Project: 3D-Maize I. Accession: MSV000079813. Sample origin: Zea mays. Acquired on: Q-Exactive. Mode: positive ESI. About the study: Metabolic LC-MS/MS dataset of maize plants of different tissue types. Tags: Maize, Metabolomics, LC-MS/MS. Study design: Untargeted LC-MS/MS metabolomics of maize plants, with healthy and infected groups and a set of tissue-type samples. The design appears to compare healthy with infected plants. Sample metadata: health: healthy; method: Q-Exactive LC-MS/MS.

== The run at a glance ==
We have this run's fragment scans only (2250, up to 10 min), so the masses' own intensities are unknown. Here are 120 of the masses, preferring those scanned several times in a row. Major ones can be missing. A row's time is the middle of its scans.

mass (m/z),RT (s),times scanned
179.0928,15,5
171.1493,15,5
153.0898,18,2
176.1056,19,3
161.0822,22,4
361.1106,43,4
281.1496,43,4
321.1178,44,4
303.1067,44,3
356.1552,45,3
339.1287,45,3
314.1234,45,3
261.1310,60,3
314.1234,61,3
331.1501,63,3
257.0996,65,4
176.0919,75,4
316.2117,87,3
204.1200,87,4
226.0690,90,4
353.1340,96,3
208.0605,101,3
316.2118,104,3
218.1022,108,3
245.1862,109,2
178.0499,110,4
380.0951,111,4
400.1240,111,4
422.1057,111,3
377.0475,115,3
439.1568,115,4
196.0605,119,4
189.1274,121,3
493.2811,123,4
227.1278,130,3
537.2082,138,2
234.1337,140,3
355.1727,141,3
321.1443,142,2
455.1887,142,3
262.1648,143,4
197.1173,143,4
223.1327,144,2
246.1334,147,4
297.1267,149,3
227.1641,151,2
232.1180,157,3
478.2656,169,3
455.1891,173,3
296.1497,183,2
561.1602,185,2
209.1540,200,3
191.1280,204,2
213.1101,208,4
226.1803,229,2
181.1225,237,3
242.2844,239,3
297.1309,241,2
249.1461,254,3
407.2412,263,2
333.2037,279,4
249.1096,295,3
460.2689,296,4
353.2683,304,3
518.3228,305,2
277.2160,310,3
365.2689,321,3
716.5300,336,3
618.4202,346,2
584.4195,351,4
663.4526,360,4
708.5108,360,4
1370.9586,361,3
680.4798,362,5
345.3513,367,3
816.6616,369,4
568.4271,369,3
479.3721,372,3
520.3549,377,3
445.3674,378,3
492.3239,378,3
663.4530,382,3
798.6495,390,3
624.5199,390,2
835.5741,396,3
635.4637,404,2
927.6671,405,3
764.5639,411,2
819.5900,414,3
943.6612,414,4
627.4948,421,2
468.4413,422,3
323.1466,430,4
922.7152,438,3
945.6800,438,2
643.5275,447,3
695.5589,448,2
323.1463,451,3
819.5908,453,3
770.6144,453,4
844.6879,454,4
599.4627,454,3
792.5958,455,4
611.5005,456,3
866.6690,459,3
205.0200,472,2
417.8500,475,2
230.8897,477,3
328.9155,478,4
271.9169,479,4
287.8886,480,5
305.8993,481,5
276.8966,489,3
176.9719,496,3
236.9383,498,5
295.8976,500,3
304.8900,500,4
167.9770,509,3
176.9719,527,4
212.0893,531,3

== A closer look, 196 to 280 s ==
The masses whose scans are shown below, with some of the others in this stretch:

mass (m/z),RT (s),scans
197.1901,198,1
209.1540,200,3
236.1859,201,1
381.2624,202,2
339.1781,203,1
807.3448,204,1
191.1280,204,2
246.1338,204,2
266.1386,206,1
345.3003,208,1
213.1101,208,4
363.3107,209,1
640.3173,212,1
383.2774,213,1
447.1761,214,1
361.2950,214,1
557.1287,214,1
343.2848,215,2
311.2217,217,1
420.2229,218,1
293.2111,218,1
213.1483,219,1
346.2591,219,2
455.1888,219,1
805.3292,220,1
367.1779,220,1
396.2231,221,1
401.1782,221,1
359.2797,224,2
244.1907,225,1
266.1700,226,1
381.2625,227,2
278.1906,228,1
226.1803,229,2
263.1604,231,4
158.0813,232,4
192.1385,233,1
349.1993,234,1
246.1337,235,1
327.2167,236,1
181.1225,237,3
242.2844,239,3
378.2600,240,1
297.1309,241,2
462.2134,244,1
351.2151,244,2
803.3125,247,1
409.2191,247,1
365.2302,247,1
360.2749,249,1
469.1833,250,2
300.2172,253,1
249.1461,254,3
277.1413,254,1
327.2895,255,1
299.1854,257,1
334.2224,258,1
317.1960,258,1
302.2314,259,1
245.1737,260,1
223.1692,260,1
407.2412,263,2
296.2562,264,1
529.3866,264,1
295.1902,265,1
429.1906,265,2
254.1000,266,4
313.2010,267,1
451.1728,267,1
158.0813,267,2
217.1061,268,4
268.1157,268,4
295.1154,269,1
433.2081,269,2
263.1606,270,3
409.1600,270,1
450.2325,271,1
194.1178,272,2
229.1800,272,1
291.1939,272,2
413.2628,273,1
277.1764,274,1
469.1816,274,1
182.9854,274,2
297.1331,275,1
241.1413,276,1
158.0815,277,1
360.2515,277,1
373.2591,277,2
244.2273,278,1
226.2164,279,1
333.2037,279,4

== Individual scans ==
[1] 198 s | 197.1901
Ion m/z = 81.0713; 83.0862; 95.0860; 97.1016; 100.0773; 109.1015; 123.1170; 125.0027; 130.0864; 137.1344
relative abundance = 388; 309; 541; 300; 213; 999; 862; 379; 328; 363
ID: Ion C13H25O+, likely [M+H]+ of C13H24O; structure open. Estimated probability 0.75.
Peaks:
  109.1015 = C8H13+ (loss of C5H12O)
  97.1016 = C7H13+ (loss of C6H12O)
  95.0860 = C7H11+ (loss of C6H14O)
  83.0862 = C6H11+ (loss of C7H14O)

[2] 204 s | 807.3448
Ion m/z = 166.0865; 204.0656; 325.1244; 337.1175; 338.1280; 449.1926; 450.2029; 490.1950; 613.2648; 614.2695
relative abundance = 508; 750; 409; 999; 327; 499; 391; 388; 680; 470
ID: Tentatively C=CC1=C(C)C(Cc2[nH]c(C3c4[nH]c(Cc5[nH]c(C=O)c(C)c5CCOC5OC(CO)C(O)C(O)C5O)c(C)c4C(=O)C3C(=O)OC)c(CCC(=O)O)c2C)NC1=O or a related isomer (C41H50N4O13, [M+H]+). Estimated probability 0.51. Likely class: Tetrapyrroles and derivatives.
Peaks:
  490.1950 = C21H32NO12+
  450.2029 = C25H28N3O5+
  449.1926 = C22H29N2O8+
  338.1280 = C19H18N2O4+•
  337.1175 = C16H19NO7+•
  204.0656 = C11H10NO3+
  166.0865 = C9H12NO2+

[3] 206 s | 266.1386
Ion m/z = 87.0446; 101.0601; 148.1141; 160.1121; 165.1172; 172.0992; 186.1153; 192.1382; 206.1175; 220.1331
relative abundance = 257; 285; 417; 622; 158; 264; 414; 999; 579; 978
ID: The ion is C14H20NO4+. Estimated probability 1.00.
Peaks:
  220.1331 = C13H18NO2+ (loss of CH2O2)
  206.1175 = C12H16NO2+ (loss of C2H4O2)
  192.1382 = C12H18NO+ (loss of C2H2O3)
  160.1121 = C11H14N+ (loss of C3H6O4)
  101.0601 = C5H9O2+ (loss of C9H11NO2)
  87.0446 = C4H7O2+ (loss of C10H13NO2)

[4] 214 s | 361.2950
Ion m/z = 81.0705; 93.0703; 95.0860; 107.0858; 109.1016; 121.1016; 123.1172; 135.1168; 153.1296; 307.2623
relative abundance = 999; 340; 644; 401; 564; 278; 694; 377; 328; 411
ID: Ion C20H41O5+, likely [M+H]+ of C20H40O5; structure open. Estimated probability 0.92.
Peaks:
  135.1168 = C10H15+
  121.1016 = C9H13+
  109.1016 = C8H13+
  107.0858 = C8H11+
  95.0860 = C7H11+
  93.0703 = C7H9+
  81.0705 = C6H9+

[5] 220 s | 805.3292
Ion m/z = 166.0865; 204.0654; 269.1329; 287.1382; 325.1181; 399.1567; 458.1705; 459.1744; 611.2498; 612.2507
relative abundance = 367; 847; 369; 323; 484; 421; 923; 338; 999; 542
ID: Formula C41H48N4O13, ion [M+H]+. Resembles Ep-PxB-5 (C=CC1=C(C)C(=Cc2[nH]c(C3c4[nH]c(Cc5[nH]c(C=O)c(C)c5CCOC5OC(CO)C(O)C(O)C5O)c(C)c4C(=O)C3C(=O)OC)c(CCC(=O)O)c2C)NC1=O) but not peak for peak; possibly an isomer.
Peaks:
  458.1705 = C26H24N3O5+
  399.1567 = C21H23N2O6+
  325.1181 = C18H17N2O4+
  287.1382 = C13H21NO6+•
  204.0654 = C11H10NO3+
  166.0865 = C9H12NO2+

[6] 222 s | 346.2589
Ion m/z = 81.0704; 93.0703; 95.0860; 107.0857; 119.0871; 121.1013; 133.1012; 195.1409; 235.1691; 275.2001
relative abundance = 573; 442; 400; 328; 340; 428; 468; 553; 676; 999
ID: The ion is C18H36NO5+. Estimated probability 1.00.
Peaks:
  275.2001 = C18H27O2+
  235.1691 = C15H23O2+
  133.1012 = C10H13+
  121.1013 = C9H13+
  107.0857 = C8H11+
  95.0860 = C7H11+
  93.0703 = C7H9+
  81.0704 = C6H9+

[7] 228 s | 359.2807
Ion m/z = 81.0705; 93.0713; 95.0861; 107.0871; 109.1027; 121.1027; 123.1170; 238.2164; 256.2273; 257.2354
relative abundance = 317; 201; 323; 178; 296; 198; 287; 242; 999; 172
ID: Tentative composition C20H39O5+. This scan alone may not settle the call. Some main peaks are unassigned, so the spectrum may be mixed.

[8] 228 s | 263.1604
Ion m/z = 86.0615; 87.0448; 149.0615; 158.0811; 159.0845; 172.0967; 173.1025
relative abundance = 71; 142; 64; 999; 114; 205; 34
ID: Tentative composition C11H23N2O5+. This scan alone may not settle the call. Estimated probability 0.81.
Peaks:
  172.0967 = C8H14NO3+ (loss of C3H9NO2)
  158.0811 = C7H12NO3+ (loss of C4H11NO2)
  87.0448 = C4H7O2+ (loss of C7H16N2O3)

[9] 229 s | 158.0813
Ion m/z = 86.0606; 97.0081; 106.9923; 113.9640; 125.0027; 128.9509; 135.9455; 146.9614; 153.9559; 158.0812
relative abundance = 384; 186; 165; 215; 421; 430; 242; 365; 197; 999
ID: The ion is C7H12NO3+. Another ion of the same compound would help confirm this. Some main peaks are unassigned, so the spectrum may be mixed.

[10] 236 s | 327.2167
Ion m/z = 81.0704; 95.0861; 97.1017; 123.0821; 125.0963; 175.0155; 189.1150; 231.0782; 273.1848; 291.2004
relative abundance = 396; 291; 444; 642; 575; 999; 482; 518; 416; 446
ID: Ion C18H31O5+, likely [M+H]+ of C18H30O5; structure open. Some main peaks are unassigned, so the spectrum may be mixed.

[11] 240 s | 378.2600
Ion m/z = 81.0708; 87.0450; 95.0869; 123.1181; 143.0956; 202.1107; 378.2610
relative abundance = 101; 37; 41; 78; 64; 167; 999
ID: Tentative composition C20H37NNaO4+. Another ion of the same compound would help confirm this.

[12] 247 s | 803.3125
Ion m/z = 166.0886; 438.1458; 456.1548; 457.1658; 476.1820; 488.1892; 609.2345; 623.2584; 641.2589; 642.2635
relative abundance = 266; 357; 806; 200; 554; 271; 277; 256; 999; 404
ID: Ion C41H47N4O13+, likely [M+H]+ of C41H46N4O13; structure open. Estimated probability 0.96. Likely class: Tetrapyrroles and derivatives.
Peaks:
  641.2589 = C34H41O12+ (loss of C7H6N4O)
  476.1820 = C26H26N3O6+
  438.1458 = C26H20N3O4+

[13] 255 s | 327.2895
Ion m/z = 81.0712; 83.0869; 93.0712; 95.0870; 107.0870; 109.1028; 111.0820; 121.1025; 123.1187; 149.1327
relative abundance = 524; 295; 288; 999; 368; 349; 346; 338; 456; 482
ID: Tentative composition C20H39O3+. The call may need more than this one scan.

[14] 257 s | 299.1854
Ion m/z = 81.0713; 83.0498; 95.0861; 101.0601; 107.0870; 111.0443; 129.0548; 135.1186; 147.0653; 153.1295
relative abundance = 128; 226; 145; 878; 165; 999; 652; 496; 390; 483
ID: The ion is C16H27O5+. Estimated probability 1.00.
Peaks:
  147.0653 = C6H11O4+ (loss of C10H16O)
  129.0548 = C6H9O3+ (loss of C10H18O2)
  111.0443 = C6H7O2+ (loss of C10H20O3)
  101.0601 = C5H9O2+ (loss of C11H18O3)
  95.0861 = C7H11+
  83.0498 = C5H7O+

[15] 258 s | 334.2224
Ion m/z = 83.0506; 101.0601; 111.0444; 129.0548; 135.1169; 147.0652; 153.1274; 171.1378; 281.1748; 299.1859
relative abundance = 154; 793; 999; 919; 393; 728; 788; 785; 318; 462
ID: Ion C16H32NO6+, likely [M+NH4]+ of C16H28O6; structure open. Estimated probability 0.99.
Possible structures for C16H28O6 [M+NH4]+ (probability):
  O=C(O)CCCCCCCCCOC(=O)CCCCC(=O)O (in silico), p=0.17
  something else, p=0.83
Peaks:
  299.1859 = C16H27O5+ (loss of H2O + NH3)
  281.1748 = C16H25O4+ (loss of 2 H2O + NH3)
  171.1378 = C10H19O2+ (loss of C6H13NO4)
  153.1274 = C10H17O+ (loss of C6H15NO5)
  147.0652 = C6H11O4+ (loss of C10H21NO2)
  135.1169 = C10H15+
  129.0548 = C6H9O3+
  111.0444 = C6H7O2+
  101.0601 = C5H9O2+

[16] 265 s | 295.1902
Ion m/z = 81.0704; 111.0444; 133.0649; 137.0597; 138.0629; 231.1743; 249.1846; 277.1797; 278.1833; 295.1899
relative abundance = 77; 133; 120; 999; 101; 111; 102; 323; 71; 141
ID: The ion is C17H27O4+. Estimated probability 0.99.
Peaks:
  295.1899 = C17H27O4+ (precursor)
  277.1797 = C17H25O3+ (loss of H2O)
  249.1846 = C16H25O2+ (loss of CH2O2)
  231.1743 = C16H23O+ (loss of CH2O2 + H2O)
  137.0597 = C8H9O2+ (loss of C9H18O2)
  133.0649 = C9H9O+ (loss of C8H18O3)
  111.0444 = C6H7O2+ (loss of C11H20O2)
  81.0704 = C6H9+

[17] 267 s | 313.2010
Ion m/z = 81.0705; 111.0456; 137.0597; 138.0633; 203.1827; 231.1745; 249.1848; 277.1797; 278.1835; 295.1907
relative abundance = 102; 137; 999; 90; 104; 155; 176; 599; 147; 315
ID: Ion C17H29O5+, likely [M+H]+ of C17H28O5; structure open. Estimated probability 0.93.
Possible structures for C17H28O5 [M+H]+ (probability):
  11-(2-hydroxy-3,4-dimethyl-5-oxofuran-2-yl)undecanoic acid, CC1=C(C)C(O)(CCCCCCCCCCC(=O)O)OC1=O, p=0.46
  something else, p=0.54
Peaks:
  295.1907 = C17H27O4+ (loss of H2O)
  277.1797 = C17H25O3+ (loss of 2 H2O)
  249.1848 = C16H25O2+ (loss of CH2O2 + H2O)
  231.1745 = C16H23O+
  137.0597 = C8H9O2+ (loss of C9H20O3)
  81.0705 = C6H9+

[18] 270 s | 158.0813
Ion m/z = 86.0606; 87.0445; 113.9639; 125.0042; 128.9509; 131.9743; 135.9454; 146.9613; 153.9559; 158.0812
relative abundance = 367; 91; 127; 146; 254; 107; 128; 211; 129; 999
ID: The ion is C7H12NO3+. Another ion of the same compound would help confirm this.

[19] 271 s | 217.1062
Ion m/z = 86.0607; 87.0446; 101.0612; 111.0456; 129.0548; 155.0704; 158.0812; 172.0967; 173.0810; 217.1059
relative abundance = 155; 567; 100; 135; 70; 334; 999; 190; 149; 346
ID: Tentative composition C9H14N4NaO+. The call may need more than this one scan.

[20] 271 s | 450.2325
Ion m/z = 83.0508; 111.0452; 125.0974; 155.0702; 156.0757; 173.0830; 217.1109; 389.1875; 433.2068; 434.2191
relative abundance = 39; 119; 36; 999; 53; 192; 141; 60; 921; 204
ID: Likely 1,4,7,14,17,20-hexaoxacyclohexacosane-8,13,21,26-tetrone, O=C1CCCCC(=O)OCCOCCOC(=O)CCCCC(=O)OCCOCCO1 (C20H32O10, [M+NH4]+). Estimated probability 0.72.
Possible structures for C20H32O10 [M+NH4]+ (probability):
  1,4,7,14,17,20-hexaoxacyclohexacosane-8,13,21,26-tetrone, O=C1CCCCC(=O)OCCOCCOC(=O)CCCCC(=O)OCCOCCO1, p=0.72
  something else, p=0.28
Peaks:
  433.2068 = C20H33O10+ (loss of NH3)
  217.1109 = C13H15NO2+•
  173.0830 = C11H11NO+•
  155.0702 = C8H11O3+
  111.0452 = C6H7O2+

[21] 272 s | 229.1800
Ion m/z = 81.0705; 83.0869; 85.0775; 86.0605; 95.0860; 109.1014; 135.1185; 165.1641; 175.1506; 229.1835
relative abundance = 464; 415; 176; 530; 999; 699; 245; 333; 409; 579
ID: Mass differences fit CH2O2 + H2O to 165.1641. Small ions: 165.1641 C12H21+, 109.1014 C8H13+, 95.0860 C7H11+, 81.0705 C6H9+. No formula scored well. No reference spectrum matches.

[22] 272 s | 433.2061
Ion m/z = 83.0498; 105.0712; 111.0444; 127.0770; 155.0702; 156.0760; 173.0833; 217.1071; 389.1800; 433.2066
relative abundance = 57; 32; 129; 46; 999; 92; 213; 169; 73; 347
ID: Tentatively 1,4,7,14,17,20-hexaoxacyclohexacosane-8,13,21,26-tetrone, O=C1CCCCC(=O)OCCOCCOC(=O)CCCCC(=O)OCCOCCO1 (C20H32O10, [M+H]+). Estimated probability 0.67.
Possible structures for C20H32O10 [M+H]+ (probability):
  1,4,7,14,17,20-hexaoxacyclohexacosane-8,13,21,26-tetrone, O=C1CCCCC(=O)OCCOCCOC(=O)CCCCC(=O)OCCOCCO1, p=0.67
  something else, p=0.33
Peaks:
  433.2066 = C20H33O10+ (precursor)
  389.1800 = C18H29O9+ (loss of C2H4O)
  217.1071 = C10H17O5+
  155.0702 = C8H11O3+
  111.0444 = C6H7O2+
  83.0498 = C5H7O+

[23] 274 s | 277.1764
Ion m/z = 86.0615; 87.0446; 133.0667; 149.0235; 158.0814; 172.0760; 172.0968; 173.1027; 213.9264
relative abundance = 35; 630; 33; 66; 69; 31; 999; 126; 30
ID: Tentative composition C12H25N2O5+. Estimated probability 0.90.
Peaks:
  172.0968 = C8H14NO3+ (loss of C4H11NO2)
  158.0814 = C7H12NO3+ (loss of C5H13NO2)
  149.0235 = C8H5O3+
  87.0446 = C4H7O2+ (loss of C8H18N2O3)

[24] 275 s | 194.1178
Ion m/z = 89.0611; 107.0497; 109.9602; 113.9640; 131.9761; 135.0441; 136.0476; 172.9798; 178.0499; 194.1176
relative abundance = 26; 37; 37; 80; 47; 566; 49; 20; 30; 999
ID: The ion is C11H16NO2+. This scan alone may not settle the call. Estimated probability 0.98.
Peaks:
  194.1176 = C11H16NO2+ (precursor)
  135.0441 = C8H7O2+ (loss of C3H9N)
  107.0497 = C7H7O+ (loss of C4H9NO)

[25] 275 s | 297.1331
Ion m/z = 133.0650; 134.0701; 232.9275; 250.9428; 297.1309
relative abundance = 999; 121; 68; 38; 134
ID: Ion C15H21O6+, likely [M+H]+ of C15H20O6; structure open. This scan alone may not settle the call. Estimated probability 0.81.
Peaks:
  297.1309 = C15H21O6+ (precursor)
  133.0650 = C9H9O+ (loss of C6H12O5)

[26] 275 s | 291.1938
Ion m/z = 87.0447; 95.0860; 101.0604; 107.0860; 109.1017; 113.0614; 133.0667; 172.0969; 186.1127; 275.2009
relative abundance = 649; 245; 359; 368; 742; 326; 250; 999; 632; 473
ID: Tentative composition C18H27O3+.

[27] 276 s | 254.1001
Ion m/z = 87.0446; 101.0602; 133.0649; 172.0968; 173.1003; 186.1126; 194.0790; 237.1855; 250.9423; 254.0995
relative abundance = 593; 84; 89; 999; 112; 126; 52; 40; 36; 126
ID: Tentatively 2-[acetyl(2-acetyloxyethyl)amino]ethyl acetate, CC(=O)OCCN(CCOC(C)=O)C(C)=O (C10H17NO5, [M+Na]+). Estimated probability 0.63.
Possible structures for C10H17NO5 [M+Na]+ (probability):
  2-[acetyl(2-acetyloxyethyl)amino]ethyl acetate, CC(=O)OCCN(CCOC(C)=O)C(C)=O, p=0.63
  something else, p=0.37
Peaks:
  254.0995 = C10H17NNaO5+ (precursor)
  194.0790 = C8H13NNaO3+ (loss of C2H4O2)
  186.1126 = C9H16NO3+ (loss of CHNaO2)
  172.0968 = C8H14NO3+ (loss of C2H3NaO2)
  133.0649 = C9H9O+
  101.0602 = C5H9O2+ (loss of C5H8NNaO3)
  87.0446 = C4H7O2+ (loss of C6H10NNaO3)

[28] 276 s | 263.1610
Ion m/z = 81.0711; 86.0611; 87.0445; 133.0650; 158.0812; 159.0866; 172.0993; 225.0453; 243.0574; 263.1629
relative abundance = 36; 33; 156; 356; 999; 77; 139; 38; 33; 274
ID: Tentative composition C11H23N2O5+. This scan alone may not settle the call. Estimated probability 0.75.
Peaks:
  263.1629 = C11H23N2O5+ (precursor)
  172.0993 = C11H12N2+•
  158.0812 = C7H12NO3+ (loss of C4H11NO2)
  133.0650 = C9H9O+
  87.0445 = C4H7O2+ (loss of C7H16N2O3)

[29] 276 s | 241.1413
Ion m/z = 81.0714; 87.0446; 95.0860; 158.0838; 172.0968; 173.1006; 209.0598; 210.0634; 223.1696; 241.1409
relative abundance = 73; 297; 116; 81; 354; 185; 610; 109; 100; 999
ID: Small ions: 87.0446 C4H7O2+. No formula scored well. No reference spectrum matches.

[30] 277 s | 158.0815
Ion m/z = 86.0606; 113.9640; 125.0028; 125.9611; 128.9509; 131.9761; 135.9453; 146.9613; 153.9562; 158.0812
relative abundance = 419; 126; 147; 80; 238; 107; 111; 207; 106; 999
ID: Likely inorganic or metal-containing ion. This scan alone may not settle the call. Estimated probability 0.78.

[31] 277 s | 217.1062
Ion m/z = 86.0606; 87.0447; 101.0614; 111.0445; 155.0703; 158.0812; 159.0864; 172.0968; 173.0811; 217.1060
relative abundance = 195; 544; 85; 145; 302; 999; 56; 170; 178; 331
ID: Tentatively Azimexon, CC(C)(N1CC1C#N)N1CC1C(N)=O (C9H14N4O, [M+Na]+). The call may need more than this one scan. Estimated probability 0.54.
Possible structures for C9H14N4O [M+Na]+ (probability):
  Azimexon, CC(C)(N1CC1C#N)N1CC1C(N)=O, p=0.54
  something else, p=0.46
Peaks:
  217.1060 = C9H14N4NaO+ (precursor)
  173.0811 = C7H10N4Na+ (loss of C2H4O)
  158.0812 = C8H11N2Na+•
  86.0606 = C4H8NO+ (loss of C5H6N3Na)

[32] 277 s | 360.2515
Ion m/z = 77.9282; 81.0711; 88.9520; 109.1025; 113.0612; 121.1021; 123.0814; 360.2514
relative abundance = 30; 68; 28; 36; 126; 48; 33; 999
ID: Small ions: 123.0814 C8H11O+, 121.1021 C9H13+. No formula scored well. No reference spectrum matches.

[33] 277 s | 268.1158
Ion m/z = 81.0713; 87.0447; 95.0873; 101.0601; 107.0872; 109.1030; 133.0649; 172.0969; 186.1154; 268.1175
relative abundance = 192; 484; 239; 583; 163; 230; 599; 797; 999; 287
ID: Tentative composition C11H19NNaO5+. Another ion of the same compound would help confirm this. Estimated probability 0.71.
Peaks:
  268.1175 = C11H19NNaO5+ (precursor)
  172.0969 = C8H14NO3+ (loss of C3H5NaO2)
  133.0649 = C9H9O+
  101.0601 = C5H9O2+ (loss of C6H10NNaO3)
  87.0447 = C4H7O2+ (loss of C7H12NNaO3)

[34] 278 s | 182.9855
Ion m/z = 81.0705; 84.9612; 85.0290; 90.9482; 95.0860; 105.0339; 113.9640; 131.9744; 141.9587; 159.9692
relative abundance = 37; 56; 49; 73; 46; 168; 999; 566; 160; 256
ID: Likely inorganic or metal-containing ion. Estimated probability 0.80.

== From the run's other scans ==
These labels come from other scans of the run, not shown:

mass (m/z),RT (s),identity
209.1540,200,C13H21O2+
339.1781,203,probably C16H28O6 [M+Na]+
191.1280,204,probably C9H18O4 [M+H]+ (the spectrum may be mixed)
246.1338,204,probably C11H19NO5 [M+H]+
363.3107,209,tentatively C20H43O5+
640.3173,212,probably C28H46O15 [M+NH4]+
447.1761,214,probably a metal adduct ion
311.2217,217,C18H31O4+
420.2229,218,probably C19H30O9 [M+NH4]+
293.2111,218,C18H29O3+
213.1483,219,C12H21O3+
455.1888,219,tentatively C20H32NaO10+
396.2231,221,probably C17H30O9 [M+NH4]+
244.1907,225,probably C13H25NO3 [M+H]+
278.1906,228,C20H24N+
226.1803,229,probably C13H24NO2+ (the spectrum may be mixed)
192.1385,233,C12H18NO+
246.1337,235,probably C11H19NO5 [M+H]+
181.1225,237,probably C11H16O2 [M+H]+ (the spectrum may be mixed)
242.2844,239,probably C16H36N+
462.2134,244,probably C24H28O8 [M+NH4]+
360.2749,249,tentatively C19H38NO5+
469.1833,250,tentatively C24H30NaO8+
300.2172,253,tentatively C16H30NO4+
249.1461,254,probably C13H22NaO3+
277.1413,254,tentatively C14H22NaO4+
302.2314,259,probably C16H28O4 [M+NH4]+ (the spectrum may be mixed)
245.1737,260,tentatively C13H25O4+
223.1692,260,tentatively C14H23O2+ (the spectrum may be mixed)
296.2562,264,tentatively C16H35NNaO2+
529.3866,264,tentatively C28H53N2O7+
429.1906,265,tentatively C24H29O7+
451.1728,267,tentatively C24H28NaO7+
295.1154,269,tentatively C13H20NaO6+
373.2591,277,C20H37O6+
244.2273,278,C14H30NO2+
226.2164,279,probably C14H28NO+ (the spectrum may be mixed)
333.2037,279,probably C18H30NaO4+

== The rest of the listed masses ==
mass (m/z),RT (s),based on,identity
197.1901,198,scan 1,probably C13H24O [M+H]+
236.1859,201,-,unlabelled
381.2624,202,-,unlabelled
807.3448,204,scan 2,"tentatively C=CC1=C(C)C(Cc2[nH]c(C3c4[nH]c(Cc5[nH]c(C=O)c(C)c5CCOC5OC(CO)C(O)C(O)C5O)c(C)c4C(=O)C3C(=O)OC)c(CCC(=O)O)c2C)NC1=O or an isomer, C41H50N4O13 [M+H]+"
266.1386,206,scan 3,C14H20NO4+
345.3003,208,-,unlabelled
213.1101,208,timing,probably [M+Na]+ of the molecule that gives 191.1280 (C9H18O4)
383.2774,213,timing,probably [M+Na]+ of the molecule that gives 361.2950 (C20H40O5)
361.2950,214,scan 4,probably C20H40O5 [M+H]+
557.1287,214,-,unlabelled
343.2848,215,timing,probably [M+H-H2O]+ of the molecule that gives 361.2950 (C20H40O5)
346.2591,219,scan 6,C18H36NO5+
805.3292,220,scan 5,"tentatively Ep-PxB-5 or an isomer, C41H48N4O13 [M+H]+"
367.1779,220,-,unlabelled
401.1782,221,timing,probably [M+Na]+ of the molecule that gives 396.2231 (C17H30O9)
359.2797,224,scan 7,tentatively C20H39O5+ (the spectrum may be mixed)
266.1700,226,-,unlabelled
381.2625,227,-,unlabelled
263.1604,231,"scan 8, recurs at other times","tentatively C11H23N2O5+ (perhaps background, or a peak's tail)"
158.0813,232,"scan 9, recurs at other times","probably C7H12NO3+ (the spectrum may be mixed) (perhaps background, or a peak's tail)"
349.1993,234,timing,probably [M+Na]+ of the molecule that gives 327.2167 (C18H30O5)
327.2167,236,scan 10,probably C18H30O5 [M+H]+ (the spectrum may be mixed)
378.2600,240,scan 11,tentatively C20H37NNaO4+
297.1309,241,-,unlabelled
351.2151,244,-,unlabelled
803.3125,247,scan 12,probably C41H46N4O13 [M+H]+
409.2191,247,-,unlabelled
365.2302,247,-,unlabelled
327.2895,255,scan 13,tentatively C20H39O3+
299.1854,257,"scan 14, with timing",probably [M+H-H2O]+ of the molecule that gives 334.2224 (C16H28O6)
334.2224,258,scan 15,probably C16H28O6 [M+NH4]+
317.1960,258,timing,probably [M+H]+ of the molecule that gives 334.2224 (C16H28O6)
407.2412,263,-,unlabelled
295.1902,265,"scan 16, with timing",probably [M+H-H2O]+ of the molecule that gives 313.2010 (C17H28O5)
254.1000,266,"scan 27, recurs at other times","tentatively 2-[acetyl(2-acetyloxyethyl)amino]ethyl acetate, C10H17NO5 [M+Na]+, usually a lab contaminant (perhaps background, or a peak's tail)"
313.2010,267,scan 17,probably C17H28O5 [M+H]+
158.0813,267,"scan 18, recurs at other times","probably C7H12NO3+ (perhaps background, or a peak's tail)"
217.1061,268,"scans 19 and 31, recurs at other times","tentatively Azimexon, C9H14N4O [M+Na]+ (perhaps background, or a peak's tail)"
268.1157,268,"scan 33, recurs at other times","tentatively C11H19NNaO5+ (perhaps background, or a peak's tail)"
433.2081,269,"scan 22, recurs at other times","tentatively 1,4,7,14,17,20-hexaoxacyclohexacosane-8,13,21,26-tetrone, C20H32O10 [M+H]+, usually a lab contaminant (perhaps background, or a peak's tail)"
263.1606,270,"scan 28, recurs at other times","tentatively C11H23N2O5+ (perhaps background, or a peak's tail)"
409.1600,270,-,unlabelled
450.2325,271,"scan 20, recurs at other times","likely 1,4,7,14,17,20-hexaoxacyclohexacosane-8,13,21,26-tetrone, C20H32O10 [M+NH4]+, usually a lab contaminant (perhaps background, or a peak's tail)"
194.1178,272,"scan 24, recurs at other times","probably C11H16NO2+ (perhaps background, or a peak's tail)"
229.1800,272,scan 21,unlabelled
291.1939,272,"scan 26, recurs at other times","tentatively C18H27O3+ (perhaps background, or a peak's tail)"
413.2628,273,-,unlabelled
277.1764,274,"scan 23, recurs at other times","tentatively C12H25N2O5+ (perhaps background, or a peak's tail)"
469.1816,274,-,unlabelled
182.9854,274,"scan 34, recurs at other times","probably an inorganic or metal-containing ion (perhaps background, or a peak's tail)"
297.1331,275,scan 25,probably C15H20O6 [M+H]+
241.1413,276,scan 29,unlabelled
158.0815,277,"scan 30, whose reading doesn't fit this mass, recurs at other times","unlabelled (perhaps background, or a peak's tail)"
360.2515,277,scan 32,unlabelled

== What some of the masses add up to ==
- At 204 s, 2 masses probably come from one molecule, C9H18O4: 191.1280 [M+H]+ and 213.1101 [M+Na]+.
- At 214 s, 3 masses probably come from one molecule, C20H40O5: 361.2950 [M+H]+, 383.2774 [M+Na]+ and 343.2848 [M+H-H2O]+.
- At 221 s, 2 masses probably come from one molecule, C17H30O9: 396.2231 [M+NH4]+ and 401.1782 [M+Na]+.
- At 236 s, 2 masses probably come from one molecule, C18H30O5: 327.2167 [M+H]+ and 349.1993 [M+Na]+.
- At 258 s, 3 masses probably come from one molecule, C16H28O6: 334.2224 [M+NH4]+, 317.1960 [M+H]+ and 299.1854 [M+H-H2O]+.
- At 267 s, 2 masses probably come from one molecule, C17H28O5: 313.2010 [M+H]+ and 295.1902 [M+H-H2O]+.